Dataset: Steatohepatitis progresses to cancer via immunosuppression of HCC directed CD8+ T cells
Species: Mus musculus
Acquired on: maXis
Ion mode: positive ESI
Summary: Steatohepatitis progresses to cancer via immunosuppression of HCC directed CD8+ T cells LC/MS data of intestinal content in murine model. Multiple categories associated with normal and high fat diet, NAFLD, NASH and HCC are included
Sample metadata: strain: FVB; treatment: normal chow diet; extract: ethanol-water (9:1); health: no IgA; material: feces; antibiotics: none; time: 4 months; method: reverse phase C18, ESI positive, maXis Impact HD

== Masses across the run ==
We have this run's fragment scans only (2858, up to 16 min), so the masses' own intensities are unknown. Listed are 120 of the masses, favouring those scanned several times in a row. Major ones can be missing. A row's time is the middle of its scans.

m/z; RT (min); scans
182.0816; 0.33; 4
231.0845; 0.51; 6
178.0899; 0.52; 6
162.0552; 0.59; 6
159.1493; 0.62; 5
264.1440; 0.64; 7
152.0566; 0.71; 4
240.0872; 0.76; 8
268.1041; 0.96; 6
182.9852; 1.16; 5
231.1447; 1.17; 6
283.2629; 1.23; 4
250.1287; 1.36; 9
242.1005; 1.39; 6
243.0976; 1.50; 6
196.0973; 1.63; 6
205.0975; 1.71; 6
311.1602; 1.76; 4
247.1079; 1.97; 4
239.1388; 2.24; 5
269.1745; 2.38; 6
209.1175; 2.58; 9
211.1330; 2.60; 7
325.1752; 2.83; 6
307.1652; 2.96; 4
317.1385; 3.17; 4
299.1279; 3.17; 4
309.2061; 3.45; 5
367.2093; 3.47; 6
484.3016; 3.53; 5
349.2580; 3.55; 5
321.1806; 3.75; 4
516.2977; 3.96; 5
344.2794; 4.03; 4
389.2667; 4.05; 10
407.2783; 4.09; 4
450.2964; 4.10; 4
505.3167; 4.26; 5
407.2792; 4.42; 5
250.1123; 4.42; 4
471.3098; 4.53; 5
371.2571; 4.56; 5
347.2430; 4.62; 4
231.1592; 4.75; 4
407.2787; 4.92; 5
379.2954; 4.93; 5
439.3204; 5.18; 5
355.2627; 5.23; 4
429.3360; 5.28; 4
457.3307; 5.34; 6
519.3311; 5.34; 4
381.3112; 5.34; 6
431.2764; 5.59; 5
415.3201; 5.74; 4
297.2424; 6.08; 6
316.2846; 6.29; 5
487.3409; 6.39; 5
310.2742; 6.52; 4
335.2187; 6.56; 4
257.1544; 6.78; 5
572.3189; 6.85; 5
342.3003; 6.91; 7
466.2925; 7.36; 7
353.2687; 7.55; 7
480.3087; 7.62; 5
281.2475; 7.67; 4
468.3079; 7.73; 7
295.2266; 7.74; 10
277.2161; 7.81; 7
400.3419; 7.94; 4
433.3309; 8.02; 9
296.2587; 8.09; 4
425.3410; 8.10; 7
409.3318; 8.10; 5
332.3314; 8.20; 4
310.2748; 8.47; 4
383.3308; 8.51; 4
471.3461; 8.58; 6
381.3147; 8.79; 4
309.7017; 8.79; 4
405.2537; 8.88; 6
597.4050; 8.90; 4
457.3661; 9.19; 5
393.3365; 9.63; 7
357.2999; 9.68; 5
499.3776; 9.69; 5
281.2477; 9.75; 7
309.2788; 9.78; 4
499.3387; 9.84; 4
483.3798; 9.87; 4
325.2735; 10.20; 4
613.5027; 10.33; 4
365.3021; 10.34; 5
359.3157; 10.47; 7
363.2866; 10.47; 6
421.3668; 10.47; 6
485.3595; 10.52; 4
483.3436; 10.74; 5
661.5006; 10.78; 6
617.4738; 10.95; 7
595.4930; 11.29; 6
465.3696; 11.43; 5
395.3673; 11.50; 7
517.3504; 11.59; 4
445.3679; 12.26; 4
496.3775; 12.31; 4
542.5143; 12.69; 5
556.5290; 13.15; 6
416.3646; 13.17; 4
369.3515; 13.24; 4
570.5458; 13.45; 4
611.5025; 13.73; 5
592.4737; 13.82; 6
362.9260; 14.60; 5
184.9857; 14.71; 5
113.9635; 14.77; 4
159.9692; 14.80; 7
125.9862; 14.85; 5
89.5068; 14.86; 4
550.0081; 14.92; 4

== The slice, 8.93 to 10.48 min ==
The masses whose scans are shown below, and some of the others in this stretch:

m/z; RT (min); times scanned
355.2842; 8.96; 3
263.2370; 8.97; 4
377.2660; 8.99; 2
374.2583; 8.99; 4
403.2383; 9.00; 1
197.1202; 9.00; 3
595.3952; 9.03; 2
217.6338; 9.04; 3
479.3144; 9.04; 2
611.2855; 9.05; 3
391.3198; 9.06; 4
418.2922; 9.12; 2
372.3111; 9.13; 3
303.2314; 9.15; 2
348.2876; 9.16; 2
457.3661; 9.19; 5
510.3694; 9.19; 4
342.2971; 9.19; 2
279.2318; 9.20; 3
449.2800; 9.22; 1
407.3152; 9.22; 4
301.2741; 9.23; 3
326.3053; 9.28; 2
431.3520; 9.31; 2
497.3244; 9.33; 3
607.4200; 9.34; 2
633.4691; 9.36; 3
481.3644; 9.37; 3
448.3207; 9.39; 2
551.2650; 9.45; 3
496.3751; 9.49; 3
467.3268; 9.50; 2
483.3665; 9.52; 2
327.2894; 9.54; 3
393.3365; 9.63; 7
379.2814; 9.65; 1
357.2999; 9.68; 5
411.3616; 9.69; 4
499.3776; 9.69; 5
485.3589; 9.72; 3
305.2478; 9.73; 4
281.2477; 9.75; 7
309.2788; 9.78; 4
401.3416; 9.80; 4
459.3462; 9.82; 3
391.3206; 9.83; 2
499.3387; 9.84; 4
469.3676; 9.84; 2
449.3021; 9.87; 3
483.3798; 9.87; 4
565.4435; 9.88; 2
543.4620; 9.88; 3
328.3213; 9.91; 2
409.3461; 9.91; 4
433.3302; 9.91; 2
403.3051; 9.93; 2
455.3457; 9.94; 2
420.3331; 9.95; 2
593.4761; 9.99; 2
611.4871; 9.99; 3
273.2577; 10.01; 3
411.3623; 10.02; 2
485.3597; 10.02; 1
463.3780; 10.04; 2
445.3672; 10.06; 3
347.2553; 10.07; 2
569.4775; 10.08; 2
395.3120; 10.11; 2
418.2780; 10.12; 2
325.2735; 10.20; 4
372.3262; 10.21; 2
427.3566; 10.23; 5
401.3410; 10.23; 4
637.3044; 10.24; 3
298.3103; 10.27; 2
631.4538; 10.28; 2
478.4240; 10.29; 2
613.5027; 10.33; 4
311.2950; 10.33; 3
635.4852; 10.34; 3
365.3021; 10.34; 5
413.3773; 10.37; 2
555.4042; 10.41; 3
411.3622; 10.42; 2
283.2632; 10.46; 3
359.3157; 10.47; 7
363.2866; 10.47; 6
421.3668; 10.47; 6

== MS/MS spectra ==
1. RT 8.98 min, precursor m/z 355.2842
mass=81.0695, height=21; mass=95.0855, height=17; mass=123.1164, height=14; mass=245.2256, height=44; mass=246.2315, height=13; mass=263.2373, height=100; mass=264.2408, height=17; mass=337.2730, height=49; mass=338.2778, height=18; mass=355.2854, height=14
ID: MG 18:2, C21H38O4, [M+H]+ (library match). Double-bond position and branching are not determined. (monoacylglycerol).
Assigned peaks:
m/z 355.2854 precursor
m/z 337.2730 C21H37O3+ (loss of H2O)
m/z 263.2373 C18H31O+ (loss of C3H8O3)
m/z 245.2256 C18H29+
m/z 123.1164 C9H15+
m/z 95.0855 C7H11+
m/z 81.0695 C6H9+

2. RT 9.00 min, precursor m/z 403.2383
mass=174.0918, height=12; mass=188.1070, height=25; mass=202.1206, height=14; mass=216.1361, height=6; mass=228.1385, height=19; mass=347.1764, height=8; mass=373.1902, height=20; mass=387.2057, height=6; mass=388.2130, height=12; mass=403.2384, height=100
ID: Tentative composition C26H31N2O2+. This scan alone may not settle the call.
Assigned peaks:
m/z 403.2384 precursor
m/z 388.2130 C25H28N2O2+•
m/z 387.2057 C25H27N2O2+ (loss of CH4)
m/z 373.1902 C24H25N2O2+ (loss of C2H6)
m/z 347.1764 C22H23N2O2+ (loss of C4H8)
m/z 228.1385 C15H18NO+
m/z 188.1070 C12H14NO+
m/z 174.0918 C11H12NO+

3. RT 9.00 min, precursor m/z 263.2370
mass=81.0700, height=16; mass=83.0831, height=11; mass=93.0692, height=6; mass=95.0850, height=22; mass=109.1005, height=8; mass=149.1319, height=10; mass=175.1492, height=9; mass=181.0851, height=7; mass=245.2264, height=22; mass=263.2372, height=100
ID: The ion is C18H31O+. May be an in-source fragment.
Assigned peaks:
m/z 263.2372 precursor
m/z 245.2264 C18H29+ (loss of H2O)
m/z 149.1319 C11H17+
m/z 109.1005 C8H13+
m/z 95.0850 C7H11+
m/z 93.0692 C7H9+
m/z 81.0700 C6H9+

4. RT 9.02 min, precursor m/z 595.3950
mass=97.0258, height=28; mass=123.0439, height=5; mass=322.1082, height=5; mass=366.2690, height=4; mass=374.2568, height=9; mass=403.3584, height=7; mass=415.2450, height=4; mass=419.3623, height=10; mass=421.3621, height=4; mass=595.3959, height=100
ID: Mass differences fit C6H8O6 to 419.3623. Low-mass fragments fit 123.0439 C7H7O2+. No formula scored well. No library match.

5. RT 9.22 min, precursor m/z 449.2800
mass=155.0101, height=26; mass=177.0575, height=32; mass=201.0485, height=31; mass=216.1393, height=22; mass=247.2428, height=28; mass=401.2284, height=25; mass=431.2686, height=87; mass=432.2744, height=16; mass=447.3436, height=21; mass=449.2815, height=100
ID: Tentative composition C28H37N2O3+.

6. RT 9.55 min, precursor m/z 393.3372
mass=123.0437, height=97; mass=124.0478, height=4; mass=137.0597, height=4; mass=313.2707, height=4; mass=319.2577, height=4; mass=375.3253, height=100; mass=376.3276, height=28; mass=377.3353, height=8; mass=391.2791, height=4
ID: C25H45O3+; most likely C25H44O3 as [M+H]+. No structure assigned.
Assigned peaks:
m/z 375.3253 C25H43O2+ (loss of H2O)
m/z 137.0597 C8H9O2+
m/z 123.0437 C7H7O2+

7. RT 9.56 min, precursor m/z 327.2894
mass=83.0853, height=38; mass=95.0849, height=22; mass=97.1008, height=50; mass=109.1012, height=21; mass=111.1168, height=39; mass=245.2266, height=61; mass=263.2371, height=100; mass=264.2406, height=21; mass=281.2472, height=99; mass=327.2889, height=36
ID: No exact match. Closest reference: FA 18:2 ethyl ester ([M+H]+ 309.2788), shifted by +18.0106 (+H2O). Ion formula C20H39O3+. Suggests water added: a hydrated form, or a less dehydrated ion of the same compound. The formula is firmer than the structure.
Assigned peaks:
m/z 327.2889 precursor
m/z 281.2472 C18H33O2+ (loss of C2H6O)
m/z 263.2371 C18H31O+
m/z 245.2266 C18H29+
m/z 111.1168 C8H15+
m/z 109.1012 C8H13+
m/z 97.1008 C7H13+
m/z 95.0849 C7H11+
m/z 83.0853 C6H11+

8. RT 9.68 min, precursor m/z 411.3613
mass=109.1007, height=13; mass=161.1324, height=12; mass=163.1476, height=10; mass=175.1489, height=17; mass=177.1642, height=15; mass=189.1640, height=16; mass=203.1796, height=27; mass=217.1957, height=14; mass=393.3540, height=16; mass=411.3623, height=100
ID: The ion is C29H47O+. Likely class: Prenol lipids.
Assigned peaks:
m/z 411.3623 precursor
m/z 217.1957 C16H25+
m/z 203.1796 C15H23+
m/z 189.1640 C14H21+
m/z 177.1642 C13H21+
m/z 175.1489 C13H19+
m/z 163.1476 C12H19+
m/z 161.1324 C12H17+
m/z 109.1007 C8H13+

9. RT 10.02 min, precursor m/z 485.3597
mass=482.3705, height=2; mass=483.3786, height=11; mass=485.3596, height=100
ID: The ion is C29H50NaO4+. This ion alone may not settle the call.

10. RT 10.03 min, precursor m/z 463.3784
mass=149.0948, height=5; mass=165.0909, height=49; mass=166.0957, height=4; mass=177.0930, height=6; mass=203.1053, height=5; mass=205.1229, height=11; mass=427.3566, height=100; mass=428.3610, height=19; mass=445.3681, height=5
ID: The ion is C29H51O4+. This scan alone may not settle the call.
Assigned peaks:
m/z 445.3681 C29H49O3+ (loss of H2O)
m/z 427.3566 C29H47O2+ (loss of 2 H2O)
m/z 205.1229 C13H17O2+
m/z 165.0909 C10H13O2+

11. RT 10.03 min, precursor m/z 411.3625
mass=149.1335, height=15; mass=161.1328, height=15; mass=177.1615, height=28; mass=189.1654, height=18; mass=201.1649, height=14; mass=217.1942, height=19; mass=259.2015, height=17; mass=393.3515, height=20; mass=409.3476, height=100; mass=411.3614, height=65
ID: C29H47O+; most likely C29H46O as [M+H]+. No structure assigned.

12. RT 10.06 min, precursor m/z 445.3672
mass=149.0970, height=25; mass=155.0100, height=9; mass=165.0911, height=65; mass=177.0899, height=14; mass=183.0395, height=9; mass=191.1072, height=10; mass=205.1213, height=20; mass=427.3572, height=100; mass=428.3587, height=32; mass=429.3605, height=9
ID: C29H49O3+; most likely C29H48O3 as [M+H]+. No structure assigned. Likely class: Prenol lipids.
Assigned peaks:
m/z 427.3572 C29H47O2+ (loss of H2O)
m/z 205.1213 C13H17O2+
m/z 191.1072 C12H15O2+
m/z 165.0911 C10H13O2+
m/z 149.0970 C10H13O+

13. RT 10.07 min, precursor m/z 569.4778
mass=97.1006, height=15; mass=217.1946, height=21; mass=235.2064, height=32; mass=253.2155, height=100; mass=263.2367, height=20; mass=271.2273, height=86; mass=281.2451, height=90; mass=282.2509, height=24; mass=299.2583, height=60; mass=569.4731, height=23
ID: Tentative composition C34H65O6+.
Assigned peaks:
m/z 569.4731 precursor
m/z 299.2583 C18H35O3+
m/z 271.2273 C16H31O3+
m/z 263.2367 C18H31O+
m/z 253.2155 C16H29O2+
m/z 235.2064 C16H27O+
m/z 217.1946 C16H25+
m/z 97.1006 C7H13+

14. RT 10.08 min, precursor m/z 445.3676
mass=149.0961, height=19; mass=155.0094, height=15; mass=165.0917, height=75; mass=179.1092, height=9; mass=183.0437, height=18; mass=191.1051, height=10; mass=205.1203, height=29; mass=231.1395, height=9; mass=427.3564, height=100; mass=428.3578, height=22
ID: The ion is C29H49O3+. This scan alone may not settle the call.
Assigned peaks:
m/z 427.3564 C29H47O2+ (loss of H2O)
m/z 165.0917 C10H13O2+
m/z 149.0961 C10H13O+

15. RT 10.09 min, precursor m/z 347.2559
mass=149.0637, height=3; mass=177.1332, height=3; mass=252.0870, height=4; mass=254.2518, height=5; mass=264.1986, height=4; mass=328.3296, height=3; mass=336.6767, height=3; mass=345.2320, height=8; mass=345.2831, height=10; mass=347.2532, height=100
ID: No formula scored well. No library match.

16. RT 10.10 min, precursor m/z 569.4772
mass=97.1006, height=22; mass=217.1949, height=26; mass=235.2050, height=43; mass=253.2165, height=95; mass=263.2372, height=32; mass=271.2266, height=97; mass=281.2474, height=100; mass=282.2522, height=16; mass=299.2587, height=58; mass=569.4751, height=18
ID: Tentative composition C34H65O6+.
Assigned peaks:
m/z 569.4751 precursor
m/z 299.2587 C18H35O3+
m/z 281.2474 C18H33O2+
m/z 271.2266 C16H31O3+
m/z 263.2372 C18H31O+
m/z 253.2165 C16H29O2+
m/z 235.2050 C16H27O+
m/z 217.1949 C16H25+
m/z 97.1006 C7H13+

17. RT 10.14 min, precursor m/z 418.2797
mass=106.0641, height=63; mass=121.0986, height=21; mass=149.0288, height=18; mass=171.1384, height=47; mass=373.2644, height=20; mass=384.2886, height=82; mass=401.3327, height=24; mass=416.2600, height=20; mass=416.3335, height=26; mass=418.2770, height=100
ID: Low-mass fragments fit 171.1384 C10H19O2+. No formula scored well. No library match.

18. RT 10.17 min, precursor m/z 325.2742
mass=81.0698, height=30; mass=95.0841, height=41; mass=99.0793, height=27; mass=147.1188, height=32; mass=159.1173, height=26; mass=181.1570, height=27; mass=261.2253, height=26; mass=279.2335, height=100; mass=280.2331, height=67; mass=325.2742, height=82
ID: Tentative composition C20H37O3+. Much of the strong signal is not assigned to this ion.

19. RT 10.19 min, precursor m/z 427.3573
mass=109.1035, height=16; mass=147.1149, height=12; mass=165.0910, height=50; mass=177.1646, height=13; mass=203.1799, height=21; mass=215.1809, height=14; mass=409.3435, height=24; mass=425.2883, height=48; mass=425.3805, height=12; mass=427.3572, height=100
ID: The ion is C29H47O2+.

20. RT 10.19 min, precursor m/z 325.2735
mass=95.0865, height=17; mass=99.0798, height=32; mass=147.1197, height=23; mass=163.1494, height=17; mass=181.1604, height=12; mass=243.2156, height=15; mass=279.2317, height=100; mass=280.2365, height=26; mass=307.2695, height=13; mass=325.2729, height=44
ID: C20H37O3+; most likely C20H36O3 as [M+H]+. No structure assigned. This scan alone may not settle the call.
Assigned peaks:
m/z 325.2729 precursor
m/z 279.2317 C18H31O2+ (loss of C2H6O)
m/z 99.0798 C6H11O+

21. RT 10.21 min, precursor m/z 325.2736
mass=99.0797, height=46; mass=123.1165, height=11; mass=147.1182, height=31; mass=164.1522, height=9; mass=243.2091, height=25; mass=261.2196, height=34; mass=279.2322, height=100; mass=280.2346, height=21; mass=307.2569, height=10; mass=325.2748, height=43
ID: C20H37O3+; most likely C20H36O3 as [M+H]+. No structure assigned. This scan alone may not settle the call.
Assigned peaks:
m/z 325.2748 precursor
m/z 279.2322 C18H31O2+ (loss of C2H6O)
m/z 123.1165 C9H15+
m/z 99.0797 C6H11O+

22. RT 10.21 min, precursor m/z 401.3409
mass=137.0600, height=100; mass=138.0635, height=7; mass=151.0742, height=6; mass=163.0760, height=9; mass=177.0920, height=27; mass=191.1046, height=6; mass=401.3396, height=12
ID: The ion is C27H45O2+. This scan alone may not settle the call.
Assigned peaks:
m/z 177.0920 C11H13O2+
m/z 163.0760 C10H11O2+
m/z 137.0600 C8H9O2+

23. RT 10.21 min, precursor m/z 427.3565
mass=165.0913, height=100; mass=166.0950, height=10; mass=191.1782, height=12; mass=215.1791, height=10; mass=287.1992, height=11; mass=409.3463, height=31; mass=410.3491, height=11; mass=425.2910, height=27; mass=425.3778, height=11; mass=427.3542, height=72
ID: Mass differences fit H2O to 409.3463. Candidate ion formulas, none certain: C29H47O2+, score 0.92. Assuming C29H47O2+: assigned product ions: 409.3463 C29H45O+, 287.1992 C19H27O2+, 215.1791 C16H23+, 165.0913 C10H13O2+. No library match.

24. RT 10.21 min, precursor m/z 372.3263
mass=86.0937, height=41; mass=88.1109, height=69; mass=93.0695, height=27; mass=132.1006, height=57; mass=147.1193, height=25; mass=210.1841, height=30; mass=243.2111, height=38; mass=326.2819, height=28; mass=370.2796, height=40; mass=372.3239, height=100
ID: Tentative composition C25H42NO+. This scan alone may not settle the call. Much of the strong signal is not assigned to this ion.

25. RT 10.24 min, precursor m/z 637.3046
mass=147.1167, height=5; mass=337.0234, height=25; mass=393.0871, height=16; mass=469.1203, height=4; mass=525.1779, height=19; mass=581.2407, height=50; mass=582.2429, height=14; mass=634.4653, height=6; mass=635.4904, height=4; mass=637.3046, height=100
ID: Tentative composition C33H51O8P2+.
Assigned peaks:
m/z 637.3046 precursor
m/z 581.2407 C29H43O8P2+ (loss of C4H8)
m/z 525.1779 C25H35O8P2+
m/z 393.0871 C15H23O8P2+
m/z 337.0234 C11H15O8P2+
m/z 147.1167 C11H15+
Structure candidates for C33H50O8P2 [M+H]+, most likely first:
CC(C)(C)c1ccc(OP2(=O)OCC3(CO2)COP(=O)(Oc2ccc(C(C)(C)C)cc2C(C)(C)C)OC3)c(C(C)(C)C)c1: 0.47
other: 0.53

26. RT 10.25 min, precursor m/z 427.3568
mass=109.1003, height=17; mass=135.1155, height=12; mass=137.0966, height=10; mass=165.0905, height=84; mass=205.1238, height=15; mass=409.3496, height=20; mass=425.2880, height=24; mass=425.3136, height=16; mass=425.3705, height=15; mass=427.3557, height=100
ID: The ion is C29H47O2+.

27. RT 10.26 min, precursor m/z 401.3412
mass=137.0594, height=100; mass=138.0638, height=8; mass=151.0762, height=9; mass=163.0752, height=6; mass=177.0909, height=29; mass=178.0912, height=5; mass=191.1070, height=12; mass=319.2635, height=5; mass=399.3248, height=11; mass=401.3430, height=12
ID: C27H45O2+; most likely C27H44O2 as [M+H]+. No structure assigned. Likely class: Prenol lipids.
Assigned peaks:
m/z 401.3430 precursor
m/z 319.2635 C21H35O2+ (loss of C6H10)
m/z 191.1070 C12H15O2+
m/z 177.0909 C11H13O2+
m/z 163.0752 C10H11O2+
m/z 151.0762 C9H11O2+
m/z 137.0594 C8H9O2+

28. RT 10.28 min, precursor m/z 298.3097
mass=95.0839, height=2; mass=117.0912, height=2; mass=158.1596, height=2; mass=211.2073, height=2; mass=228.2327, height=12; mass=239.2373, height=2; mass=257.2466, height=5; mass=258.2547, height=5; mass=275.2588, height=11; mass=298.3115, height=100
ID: The ion is C19H40NO+.

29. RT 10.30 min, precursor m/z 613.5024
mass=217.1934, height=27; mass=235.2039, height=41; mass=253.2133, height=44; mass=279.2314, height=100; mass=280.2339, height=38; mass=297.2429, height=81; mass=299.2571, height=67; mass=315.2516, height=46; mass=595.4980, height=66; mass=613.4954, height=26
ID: Tentative composition C36H69O7+. This scan alone may not settle the call.

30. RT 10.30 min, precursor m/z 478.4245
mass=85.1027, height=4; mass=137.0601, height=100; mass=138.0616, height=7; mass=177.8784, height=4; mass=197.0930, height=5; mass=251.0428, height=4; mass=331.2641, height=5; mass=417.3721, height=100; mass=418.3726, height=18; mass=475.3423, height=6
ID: Low-mass fragments fit 137.0601 C8H9O2+. Candidate ion formulas, none certain: C30H56NO3+, score 0.36. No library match.

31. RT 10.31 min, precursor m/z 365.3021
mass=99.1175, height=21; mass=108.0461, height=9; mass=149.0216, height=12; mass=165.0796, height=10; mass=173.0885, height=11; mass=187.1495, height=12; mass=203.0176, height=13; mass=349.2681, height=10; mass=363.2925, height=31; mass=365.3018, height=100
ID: Tentative composition C21H42NaO3+. This scan alone may not settle the call.

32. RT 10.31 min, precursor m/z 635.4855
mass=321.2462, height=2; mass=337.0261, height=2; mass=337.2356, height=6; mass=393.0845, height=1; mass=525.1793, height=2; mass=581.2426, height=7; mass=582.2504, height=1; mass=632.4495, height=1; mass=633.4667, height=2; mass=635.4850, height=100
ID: The ion is C36H68NaO7+.

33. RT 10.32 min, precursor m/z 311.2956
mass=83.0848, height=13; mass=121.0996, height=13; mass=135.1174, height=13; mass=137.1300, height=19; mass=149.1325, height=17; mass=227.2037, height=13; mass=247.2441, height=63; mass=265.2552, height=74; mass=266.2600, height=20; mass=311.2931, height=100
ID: The ion is C20H39O2+. This scan alone may not settle the call.

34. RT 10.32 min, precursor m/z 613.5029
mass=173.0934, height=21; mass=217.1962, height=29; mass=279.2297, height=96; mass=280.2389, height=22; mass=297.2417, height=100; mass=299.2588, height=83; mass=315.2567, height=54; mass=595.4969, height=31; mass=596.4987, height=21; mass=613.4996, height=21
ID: Tentative composition C36H69O7+. This scan alone may not settle the call.

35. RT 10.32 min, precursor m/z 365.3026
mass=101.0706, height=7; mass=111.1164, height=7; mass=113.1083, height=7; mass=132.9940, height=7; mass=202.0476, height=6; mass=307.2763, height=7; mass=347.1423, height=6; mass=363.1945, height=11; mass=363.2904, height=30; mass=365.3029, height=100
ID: Tentative composition C21H42NaO3+. This scan alone may not settle the call.

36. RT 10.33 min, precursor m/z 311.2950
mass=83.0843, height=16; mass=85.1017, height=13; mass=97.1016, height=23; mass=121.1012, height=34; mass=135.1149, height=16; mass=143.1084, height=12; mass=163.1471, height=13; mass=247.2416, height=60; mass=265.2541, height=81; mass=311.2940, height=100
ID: The ion is C20H39O2+. This scan alone may not settle the call.

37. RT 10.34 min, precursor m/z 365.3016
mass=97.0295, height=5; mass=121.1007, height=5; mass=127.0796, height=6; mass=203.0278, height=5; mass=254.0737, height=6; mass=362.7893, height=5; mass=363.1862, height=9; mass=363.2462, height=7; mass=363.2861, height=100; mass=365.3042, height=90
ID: The ion is C21H42NaO3+. This ion alone may not settle the call.

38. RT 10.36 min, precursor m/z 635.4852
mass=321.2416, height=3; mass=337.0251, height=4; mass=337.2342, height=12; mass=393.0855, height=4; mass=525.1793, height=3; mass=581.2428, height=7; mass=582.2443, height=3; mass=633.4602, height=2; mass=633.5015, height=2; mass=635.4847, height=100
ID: Tentative composition C36H68NaO7+.

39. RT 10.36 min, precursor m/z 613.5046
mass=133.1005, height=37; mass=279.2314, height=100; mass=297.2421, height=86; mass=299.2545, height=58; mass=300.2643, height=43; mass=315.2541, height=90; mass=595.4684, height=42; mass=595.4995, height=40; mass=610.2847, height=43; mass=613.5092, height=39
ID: Tentative composition C36H69O7+.

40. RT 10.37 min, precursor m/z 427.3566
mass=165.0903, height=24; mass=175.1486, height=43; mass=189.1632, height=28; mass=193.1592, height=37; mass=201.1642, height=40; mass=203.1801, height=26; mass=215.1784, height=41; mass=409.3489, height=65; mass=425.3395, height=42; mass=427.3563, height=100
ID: The ion is C29H47O2+.
Assigned peaks:
m/z 427.3563 precursor
m/z 215.1784 C16H23+
m/z 203.1801 C15H23+
m/z 201.1642 C15H21+
m/z 193.1592 C13H21O+
m/z 189.1632 C14H21+
m/z 175.1486 C13H19+
m/z 165.0903 C10H13O2+

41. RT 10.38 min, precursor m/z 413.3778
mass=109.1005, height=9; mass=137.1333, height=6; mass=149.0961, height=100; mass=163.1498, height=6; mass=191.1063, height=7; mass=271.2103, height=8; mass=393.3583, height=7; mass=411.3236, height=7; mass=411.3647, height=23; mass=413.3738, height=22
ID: Tentative composition C29H49O+.
Assigned peaks:
m/z 413.3738 precursor
m/z 149.0961 C10H13O+
m/z 137.1333 C10H17+
m/z 109.1005 C8H13+
Structure candidates for C29H48O [M+H]+, most likely first:
24-methylene,25-methylcholesta-5-en-3beta-ol, C=C(CCC(C)C1CCC2C3CC=C4CC(O)CCC4(C)C3CCC12C)C(C)(C)C: 0.14
CC(C)C(=CCC(C)C1CCC2C3CC=C4CCCCC4(C)C3CCC12C)CCO: 0.09
other: 0.77

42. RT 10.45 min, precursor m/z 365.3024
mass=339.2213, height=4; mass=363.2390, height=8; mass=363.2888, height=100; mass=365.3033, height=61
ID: The ion is C21H42NaO3+. This ion alone may not settle the call.

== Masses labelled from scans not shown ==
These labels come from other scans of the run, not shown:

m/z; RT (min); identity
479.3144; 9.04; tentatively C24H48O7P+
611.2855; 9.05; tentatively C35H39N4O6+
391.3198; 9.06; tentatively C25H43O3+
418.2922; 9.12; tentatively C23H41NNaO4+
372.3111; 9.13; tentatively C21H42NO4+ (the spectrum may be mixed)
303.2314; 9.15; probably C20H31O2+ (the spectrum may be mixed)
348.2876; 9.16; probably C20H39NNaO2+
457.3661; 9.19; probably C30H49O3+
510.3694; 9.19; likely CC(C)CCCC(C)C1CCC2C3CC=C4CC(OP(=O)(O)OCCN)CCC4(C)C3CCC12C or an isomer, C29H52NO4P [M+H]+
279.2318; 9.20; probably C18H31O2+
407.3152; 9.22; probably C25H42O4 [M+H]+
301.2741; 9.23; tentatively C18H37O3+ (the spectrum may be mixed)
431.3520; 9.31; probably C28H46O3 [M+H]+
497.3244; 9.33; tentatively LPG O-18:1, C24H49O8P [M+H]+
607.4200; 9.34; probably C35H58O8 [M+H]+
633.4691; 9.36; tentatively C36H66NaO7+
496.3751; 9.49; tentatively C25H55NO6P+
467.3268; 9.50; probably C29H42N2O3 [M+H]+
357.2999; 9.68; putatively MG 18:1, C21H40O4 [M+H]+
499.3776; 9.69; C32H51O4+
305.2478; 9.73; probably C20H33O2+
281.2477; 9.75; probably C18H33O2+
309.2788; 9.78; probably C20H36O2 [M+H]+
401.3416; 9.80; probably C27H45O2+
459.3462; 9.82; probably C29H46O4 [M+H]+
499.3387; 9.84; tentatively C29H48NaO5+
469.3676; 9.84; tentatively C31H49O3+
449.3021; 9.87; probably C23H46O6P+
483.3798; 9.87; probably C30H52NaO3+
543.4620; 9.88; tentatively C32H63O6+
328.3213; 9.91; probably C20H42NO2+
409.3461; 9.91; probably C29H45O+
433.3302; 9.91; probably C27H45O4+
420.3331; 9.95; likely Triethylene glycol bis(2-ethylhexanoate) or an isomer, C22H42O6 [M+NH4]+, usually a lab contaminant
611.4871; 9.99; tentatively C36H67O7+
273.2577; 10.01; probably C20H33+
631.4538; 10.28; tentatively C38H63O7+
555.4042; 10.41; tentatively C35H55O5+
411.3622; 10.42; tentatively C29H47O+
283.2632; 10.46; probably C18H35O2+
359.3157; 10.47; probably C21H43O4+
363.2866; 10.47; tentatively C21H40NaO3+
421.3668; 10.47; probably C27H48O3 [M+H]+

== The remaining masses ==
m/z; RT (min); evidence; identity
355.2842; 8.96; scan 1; putatively MG 18:2, C21H38O4 [M+H]+
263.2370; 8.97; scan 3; C18H31O+
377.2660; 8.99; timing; probably [M+Na]+ of the molecule that gives 355.2842 (putatively MG 18:2)
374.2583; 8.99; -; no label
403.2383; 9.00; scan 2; tentatively C26H31N2O2+
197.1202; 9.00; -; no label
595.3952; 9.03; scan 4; no label
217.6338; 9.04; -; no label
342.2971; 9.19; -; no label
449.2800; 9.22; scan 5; tentatively C28H37N2O3+
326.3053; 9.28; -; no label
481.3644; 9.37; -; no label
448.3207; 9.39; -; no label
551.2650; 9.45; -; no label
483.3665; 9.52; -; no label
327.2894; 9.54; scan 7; C20H39O3+
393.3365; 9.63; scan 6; probably C25H44O3 [M+H]+
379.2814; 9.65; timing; probably [M+Na]+ of the molecule that gives 357.2999 (putatively MG 18:1)
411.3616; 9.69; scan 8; C29H47O+
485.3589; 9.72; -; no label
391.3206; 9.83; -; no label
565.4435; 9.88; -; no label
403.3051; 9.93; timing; probably [M+H]+ of the molecule that gives 420.3331 (likely Triethylene glycol bis(2-ethylhexanoate) or an isomer), usually a lab contaminant
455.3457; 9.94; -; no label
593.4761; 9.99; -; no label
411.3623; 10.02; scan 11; probably C29H46O [M+H]+
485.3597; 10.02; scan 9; probably C29H50NaO4+
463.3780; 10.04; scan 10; probably C29H51O4+
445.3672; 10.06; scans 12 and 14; probably C29H48O3 [M+H]+
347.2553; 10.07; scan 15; no label
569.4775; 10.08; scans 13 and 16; tentatively C34H65O6+
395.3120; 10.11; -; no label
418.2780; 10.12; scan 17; no label
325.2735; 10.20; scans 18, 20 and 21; probably C20H36O3 [M+H]+
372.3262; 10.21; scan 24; tentatively C25H42NO+ (the spectrum may be mixed)
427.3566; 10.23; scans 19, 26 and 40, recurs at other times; probably C29H47O2+ (perhaps background, or a peak's tail)
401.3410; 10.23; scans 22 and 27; probably C27H44O2 [M+H]+
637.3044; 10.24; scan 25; tentatively C33H51O8P2+
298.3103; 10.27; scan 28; probably C19H40NO+
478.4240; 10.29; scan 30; no label
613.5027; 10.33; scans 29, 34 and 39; tentatively C36H69O7+
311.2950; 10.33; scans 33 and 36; probably C20H39O2+
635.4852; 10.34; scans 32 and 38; probably C36H68NaO7+
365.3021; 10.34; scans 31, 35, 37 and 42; tentatively C21H42NaO3+
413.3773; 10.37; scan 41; tentatively C29H49O+

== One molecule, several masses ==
- At 8.96 min, 2 masses probably come from one molecule, putatively MG 18:2 (C21H38O4): 355.2842 [M+H]+ and 377.2660 [M+Na]+.
- At 9.68 min, 2 masses probably come from one molecule, putatively MG 18:1 (C21H40O4): 357.2999 [M+H]+ and 379.2814 [M+Na]+.
- At 9.95 min, 2 masses probably come from one molecule, likely Triethylene glycol bis(2-ethylhexanoate) or an isomer (C22H42O6), usually a lab contaminant: 420.3331 [M+NH4]+ and 403.3051 [M+H]+.